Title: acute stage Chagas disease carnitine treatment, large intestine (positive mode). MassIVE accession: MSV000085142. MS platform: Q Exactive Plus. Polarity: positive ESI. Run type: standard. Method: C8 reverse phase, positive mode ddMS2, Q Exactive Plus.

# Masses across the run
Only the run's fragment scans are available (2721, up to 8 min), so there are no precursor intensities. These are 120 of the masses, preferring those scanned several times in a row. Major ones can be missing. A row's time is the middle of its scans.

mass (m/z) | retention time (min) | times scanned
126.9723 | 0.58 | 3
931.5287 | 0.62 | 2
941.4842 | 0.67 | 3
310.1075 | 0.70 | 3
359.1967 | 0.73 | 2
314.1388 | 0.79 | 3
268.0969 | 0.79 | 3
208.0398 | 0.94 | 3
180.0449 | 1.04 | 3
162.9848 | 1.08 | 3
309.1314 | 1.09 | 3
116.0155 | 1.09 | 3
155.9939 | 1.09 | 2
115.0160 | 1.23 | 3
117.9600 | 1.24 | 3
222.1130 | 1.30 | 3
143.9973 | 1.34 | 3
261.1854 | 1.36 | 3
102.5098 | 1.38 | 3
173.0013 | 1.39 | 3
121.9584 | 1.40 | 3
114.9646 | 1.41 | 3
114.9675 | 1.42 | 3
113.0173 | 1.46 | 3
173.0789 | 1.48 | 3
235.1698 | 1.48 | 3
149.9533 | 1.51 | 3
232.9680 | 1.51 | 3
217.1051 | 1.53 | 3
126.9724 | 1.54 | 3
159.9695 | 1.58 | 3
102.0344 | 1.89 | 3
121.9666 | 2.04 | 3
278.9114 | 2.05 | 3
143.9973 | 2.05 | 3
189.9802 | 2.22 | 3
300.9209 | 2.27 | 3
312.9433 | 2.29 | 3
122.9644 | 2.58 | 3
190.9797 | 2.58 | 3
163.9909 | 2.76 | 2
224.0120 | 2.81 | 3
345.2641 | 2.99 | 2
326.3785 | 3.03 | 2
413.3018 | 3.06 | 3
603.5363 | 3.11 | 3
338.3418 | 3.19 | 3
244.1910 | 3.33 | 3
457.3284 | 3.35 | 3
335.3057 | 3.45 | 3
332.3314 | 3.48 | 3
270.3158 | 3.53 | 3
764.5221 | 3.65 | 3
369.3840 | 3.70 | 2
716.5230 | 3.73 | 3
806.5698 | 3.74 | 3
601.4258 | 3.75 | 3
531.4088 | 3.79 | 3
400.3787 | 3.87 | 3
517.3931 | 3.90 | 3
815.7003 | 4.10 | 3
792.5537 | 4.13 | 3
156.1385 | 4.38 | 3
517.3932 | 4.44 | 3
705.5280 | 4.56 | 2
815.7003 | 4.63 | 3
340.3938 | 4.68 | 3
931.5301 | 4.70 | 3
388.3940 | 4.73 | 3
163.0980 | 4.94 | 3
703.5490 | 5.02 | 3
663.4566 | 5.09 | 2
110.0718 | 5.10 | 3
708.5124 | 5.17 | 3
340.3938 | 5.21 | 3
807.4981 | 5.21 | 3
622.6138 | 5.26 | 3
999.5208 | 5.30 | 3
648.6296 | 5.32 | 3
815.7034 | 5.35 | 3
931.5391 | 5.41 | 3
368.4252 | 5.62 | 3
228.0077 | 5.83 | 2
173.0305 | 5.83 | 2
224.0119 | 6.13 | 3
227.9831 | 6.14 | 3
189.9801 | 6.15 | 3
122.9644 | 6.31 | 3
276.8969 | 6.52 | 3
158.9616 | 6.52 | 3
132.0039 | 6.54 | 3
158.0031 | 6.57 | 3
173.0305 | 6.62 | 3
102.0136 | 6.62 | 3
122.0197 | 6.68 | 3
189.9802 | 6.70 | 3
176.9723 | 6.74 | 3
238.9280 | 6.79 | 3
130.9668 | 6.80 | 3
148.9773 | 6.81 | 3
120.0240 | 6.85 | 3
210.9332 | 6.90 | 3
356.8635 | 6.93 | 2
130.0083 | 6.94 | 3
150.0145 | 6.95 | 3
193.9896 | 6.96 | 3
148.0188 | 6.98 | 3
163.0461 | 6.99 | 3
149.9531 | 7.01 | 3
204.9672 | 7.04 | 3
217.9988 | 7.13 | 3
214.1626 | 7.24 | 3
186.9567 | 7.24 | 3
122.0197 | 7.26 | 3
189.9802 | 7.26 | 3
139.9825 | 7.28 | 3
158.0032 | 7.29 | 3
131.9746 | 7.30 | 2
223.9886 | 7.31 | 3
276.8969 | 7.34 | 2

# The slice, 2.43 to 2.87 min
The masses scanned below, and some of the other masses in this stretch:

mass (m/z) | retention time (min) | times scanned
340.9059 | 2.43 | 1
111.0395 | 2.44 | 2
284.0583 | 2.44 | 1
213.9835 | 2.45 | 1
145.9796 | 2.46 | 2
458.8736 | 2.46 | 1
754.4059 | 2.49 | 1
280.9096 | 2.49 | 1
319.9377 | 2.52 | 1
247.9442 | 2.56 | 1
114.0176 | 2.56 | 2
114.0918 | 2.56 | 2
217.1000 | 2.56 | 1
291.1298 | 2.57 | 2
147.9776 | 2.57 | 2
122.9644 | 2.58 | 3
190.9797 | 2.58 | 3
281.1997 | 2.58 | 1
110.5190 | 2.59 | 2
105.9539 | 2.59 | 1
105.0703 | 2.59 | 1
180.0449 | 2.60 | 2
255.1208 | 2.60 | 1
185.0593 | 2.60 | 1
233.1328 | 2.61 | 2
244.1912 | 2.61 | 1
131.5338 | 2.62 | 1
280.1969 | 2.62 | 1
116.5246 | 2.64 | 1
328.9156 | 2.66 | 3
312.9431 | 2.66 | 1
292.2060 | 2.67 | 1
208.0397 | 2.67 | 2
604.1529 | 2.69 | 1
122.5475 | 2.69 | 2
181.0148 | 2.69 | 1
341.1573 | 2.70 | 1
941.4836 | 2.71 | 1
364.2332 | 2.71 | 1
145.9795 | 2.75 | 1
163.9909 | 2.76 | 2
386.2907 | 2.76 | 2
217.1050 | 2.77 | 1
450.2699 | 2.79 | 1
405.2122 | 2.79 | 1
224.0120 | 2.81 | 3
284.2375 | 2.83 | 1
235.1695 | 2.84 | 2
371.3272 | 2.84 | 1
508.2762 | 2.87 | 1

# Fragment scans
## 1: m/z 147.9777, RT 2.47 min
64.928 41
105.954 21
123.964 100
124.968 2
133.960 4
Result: Likely inorganic or metal-containing ion. Estimated probability 0.80.

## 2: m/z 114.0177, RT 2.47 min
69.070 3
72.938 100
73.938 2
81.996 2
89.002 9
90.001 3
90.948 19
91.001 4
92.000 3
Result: Likely inorganic or metal-containing ion. Estimated probability 0.80.

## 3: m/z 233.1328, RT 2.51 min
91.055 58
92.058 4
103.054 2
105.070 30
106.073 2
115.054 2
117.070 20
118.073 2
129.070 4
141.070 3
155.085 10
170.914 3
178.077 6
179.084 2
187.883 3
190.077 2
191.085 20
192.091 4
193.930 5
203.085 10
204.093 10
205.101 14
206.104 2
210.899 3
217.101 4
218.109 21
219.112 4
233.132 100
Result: Ion formula C18H17+; adduct and structure open. Estimated probability 1.00.
Annotated peaks: 91.055 C7H7+; 105.070 C8H9+; 115.054 C9H7+; 117.070 C9H9+; 129.070 C10H9+; 141.070 C11H9+; 155.085 C12H11+; 178.077 C14H10+•; 191.085 C15H11+; 203.085 C16H11+; 205.101 C16H13+; 218.109 C17H14+•; 233.132 C18H17+ (precursor)

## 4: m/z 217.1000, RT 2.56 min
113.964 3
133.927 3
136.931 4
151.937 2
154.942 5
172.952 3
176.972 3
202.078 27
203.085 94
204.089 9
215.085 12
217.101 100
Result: Formula candidates: C9H17N2O2S+, score 0.13.

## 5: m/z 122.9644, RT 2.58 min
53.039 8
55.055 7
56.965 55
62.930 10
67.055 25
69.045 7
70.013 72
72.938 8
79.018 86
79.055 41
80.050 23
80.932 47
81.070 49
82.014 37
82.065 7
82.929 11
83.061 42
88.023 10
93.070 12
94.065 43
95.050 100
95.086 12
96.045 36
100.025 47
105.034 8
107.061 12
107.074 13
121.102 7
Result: No annotation.

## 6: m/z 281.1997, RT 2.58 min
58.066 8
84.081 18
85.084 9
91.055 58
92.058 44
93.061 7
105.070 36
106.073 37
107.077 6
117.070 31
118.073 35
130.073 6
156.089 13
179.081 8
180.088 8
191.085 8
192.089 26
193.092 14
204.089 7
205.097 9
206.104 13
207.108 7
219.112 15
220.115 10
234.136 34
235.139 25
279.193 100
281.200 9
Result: Fragments with one fitting formula: 117.070 C9H9+, 105.070 C8H9+, 91.055 C7H7+, 84.081 C5H10N+, 58.066 C3H8N+.

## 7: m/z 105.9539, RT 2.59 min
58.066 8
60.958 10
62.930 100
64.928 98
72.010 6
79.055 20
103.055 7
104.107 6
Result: No annotation.

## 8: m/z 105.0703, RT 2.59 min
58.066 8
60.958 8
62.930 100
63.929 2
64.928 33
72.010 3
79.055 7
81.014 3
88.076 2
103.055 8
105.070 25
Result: Ion formula C8H9+; adduct and structure open. May be an in-source fragment. Much of the strong signal is not assigned to this ion.

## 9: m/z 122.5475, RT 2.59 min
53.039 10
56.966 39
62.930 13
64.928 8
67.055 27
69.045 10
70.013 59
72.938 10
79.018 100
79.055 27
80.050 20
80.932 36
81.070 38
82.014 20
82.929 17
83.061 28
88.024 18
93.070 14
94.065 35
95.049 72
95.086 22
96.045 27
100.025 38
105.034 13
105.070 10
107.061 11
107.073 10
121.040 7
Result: Unassigned.

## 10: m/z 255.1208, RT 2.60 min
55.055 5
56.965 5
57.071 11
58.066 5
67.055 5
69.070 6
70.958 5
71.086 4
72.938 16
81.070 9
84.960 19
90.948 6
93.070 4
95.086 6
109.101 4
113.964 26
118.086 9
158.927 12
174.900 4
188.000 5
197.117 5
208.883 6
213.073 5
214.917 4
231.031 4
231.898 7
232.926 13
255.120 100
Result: Precursor loses C3H6 to 213.073. Fragments with one fitting formula: 118.086 C5H12NO2+, 109.101 C8H13+, 95.086 C7H11+, 93.070 C7H9+, 81.070 C6H9+, 71.086 C5H11+, 69.070 C5H9+, 67.055 C5H7+, 58.066 C3H8N+, 57.071 C4H9+, 55.055 C4H7+.

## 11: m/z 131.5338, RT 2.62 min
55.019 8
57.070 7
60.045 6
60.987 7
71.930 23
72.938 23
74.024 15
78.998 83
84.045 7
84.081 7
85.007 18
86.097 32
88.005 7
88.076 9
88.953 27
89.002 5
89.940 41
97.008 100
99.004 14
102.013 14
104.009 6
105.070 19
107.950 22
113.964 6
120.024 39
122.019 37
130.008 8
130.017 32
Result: Unassigned.

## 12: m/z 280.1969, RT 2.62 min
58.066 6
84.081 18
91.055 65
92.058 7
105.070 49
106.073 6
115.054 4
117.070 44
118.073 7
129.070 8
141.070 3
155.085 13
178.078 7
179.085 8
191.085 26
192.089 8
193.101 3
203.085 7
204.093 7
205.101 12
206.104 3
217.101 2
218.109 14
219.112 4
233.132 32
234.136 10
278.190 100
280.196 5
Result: Fragments with one fitting formula: 58.066 C3H8N+.

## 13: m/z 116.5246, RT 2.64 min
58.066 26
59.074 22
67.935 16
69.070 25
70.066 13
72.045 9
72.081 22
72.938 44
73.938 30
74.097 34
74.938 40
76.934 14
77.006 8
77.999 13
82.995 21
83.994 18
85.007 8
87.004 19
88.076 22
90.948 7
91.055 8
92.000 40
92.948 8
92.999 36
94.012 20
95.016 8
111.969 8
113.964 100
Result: Not annotated.

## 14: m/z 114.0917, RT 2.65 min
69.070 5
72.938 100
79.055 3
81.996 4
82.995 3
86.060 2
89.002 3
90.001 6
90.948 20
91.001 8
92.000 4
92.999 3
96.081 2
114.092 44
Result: Tentative composition C6H12NO+. Much of the strong signal is not assigned to this ion.

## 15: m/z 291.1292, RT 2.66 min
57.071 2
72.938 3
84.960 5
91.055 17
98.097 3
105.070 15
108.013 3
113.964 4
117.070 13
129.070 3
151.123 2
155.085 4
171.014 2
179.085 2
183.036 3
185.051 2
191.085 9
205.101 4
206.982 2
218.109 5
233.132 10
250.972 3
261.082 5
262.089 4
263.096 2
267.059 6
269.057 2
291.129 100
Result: Fragments with one fitting formula: 151.123 C9H15N2+, 98.097 C6H12N+, 91.055 C7H7+, 57.071 C4H9+.

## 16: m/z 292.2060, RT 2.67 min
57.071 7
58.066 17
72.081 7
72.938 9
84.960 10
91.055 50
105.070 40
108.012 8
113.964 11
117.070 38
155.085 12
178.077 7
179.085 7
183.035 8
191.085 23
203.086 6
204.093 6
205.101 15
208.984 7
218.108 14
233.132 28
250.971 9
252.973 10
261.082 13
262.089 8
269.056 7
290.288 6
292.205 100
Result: C21H26N+; most likely C21H25N as [M+H]+. No structure assigned. Estimated probability 0.91. Class: Dibenzocycloheptenes.
Annotated peaks: 57.071 C4H9+; 58.066 C3H8N+; 72.081 C4H10N+; 91.055 C7H7+; 105.070 C8H9+; 117.070 C9H9+; 155.085 C12H11+; 178.077 C14H10+•; 191.085 C15H11+; 205.101 C16H13+; 233.132 C18H17+; 292.205 C21H26N+ (precursor)

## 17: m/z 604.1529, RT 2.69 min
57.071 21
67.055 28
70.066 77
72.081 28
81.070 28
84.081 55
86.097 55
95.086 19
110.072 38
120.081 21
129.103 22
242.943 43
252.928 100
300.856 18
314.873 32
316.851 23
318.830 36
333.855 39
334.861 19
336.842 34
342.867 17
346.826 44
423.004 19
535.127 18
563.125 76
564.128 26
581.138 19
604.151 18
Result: Fragments with one fitting formula: 129.103 C6H13N2O+, 120.081 C8H10N+, 110.072 C5H8N3+, 95.086 C7H11+, 86.097 C5H12N+, 84.081 C5H10N+, 81.070 C6H9+, 72.081 C4H10N+, 70.066 C4H8N+, 67.055 C5H7+, 57.071 C4H9+.

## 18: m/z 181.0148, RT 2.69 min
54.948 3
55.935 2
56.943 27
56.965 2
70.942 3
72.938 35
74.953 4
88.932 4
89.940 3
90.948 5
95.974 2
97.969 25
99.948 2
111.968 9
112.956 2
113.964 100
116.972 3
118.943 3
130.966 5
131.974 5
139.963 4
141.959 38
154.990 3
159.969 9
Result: Likely inorganic or metal-containing ion. Estimated probability 0.80.

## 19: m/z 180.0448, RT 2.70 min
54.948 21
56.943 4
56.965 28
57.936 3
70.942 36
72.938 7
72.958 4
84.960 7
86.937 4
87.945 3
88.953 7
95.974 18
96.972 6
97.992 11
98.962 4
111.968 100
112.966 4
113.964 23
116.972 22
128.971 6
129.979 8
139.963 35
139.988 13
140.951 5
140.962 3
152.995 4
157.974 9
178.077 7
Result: Likely inorganic or metal-containing ion. Estimated probability 0.80.

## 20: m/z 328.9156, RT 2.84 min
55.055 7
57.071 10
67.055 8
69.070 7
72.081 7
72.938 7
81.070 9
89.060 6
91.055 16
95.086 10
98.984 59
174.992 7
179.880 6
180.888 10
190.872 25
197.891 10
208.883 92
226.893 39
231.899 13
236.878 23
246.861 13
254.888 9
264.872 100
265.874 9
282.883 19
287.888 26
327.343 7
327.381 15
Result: Likely inorganic or metal-containing ion. Estimated probability 0.80.

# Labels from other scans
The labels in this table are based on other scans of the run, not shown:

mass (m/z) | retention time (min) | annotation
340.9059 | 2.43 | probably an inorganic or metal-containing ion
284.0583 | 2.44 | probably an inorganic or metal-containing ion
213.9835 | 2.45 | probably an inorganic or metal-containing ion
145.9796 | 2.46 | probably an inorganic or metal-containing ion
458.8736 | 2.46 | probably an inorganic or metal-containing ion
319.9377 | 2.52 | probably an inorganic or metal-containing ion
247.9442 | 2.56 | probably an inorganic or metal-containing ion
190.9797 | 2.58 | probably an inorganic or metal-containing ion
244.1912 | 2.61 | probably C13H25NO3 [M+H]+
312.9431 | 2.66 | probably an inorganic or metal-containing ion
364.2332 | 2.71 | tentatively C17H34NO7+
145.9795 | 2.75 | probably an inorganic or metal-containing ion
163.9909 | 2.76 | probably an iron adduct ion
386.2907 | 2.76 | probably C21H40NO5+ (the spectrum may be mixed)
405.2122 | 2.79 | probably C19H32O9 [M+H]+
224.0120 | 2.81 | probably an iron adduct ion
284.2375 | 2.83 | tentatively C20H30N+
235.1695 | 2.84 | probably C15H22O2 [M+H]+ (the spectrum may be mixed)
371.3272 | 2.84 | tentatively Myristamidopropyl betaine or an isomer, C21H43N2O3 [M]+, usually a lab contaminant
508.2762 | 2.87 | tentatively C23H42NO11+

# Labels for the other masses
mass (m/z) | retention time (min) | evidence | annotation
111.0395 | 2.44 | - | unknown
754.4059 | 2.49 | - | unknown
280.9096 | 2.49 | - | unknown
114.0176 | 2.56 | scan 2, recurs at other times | probably an inorganic or metal-containing ion (perhaps background, or a peak's tail)
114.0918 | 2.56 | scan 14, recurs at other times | tentatively C6H12NO+ (the spectrum may be mixed) (perhaps background, or a peak's tail)
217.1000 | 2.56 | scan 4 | unknown
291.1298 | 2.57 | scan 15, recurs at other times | unknown (perhaps background, or a peak's tail)
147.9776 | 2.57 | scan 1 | probably an inorganic or metal-containing ion
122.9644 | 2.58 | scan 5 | unknown
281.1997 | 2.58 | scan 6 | unknown
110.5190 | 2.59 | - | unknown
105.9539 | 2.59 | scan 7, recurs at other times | unknown (perhaps background, or a peak's tail)
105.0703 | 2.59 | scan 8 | probably C8H9+ (the spectrum may be mixed)
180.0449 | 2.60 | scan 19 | probably an inorganic or metal-containing ion
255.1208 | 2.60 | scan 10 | unknown
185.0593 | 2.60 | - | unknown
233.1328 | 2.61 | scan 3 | C18H17+
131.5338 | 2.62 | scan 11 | unknown
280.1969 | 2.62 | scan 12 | unknown
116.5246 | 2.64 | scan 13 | unknown
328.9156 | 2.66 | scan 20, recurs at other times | probably an inorganic or metal-containing ion (perhaps background, or a peak's tail)
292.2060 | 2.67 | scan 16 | probably C21H25N [M+H]+
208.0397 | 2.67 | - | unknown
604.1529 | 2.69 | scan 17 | unknown
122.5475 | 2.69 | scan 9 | unknown
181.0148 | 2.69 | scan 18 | probably an inorganic or metal-containing ion
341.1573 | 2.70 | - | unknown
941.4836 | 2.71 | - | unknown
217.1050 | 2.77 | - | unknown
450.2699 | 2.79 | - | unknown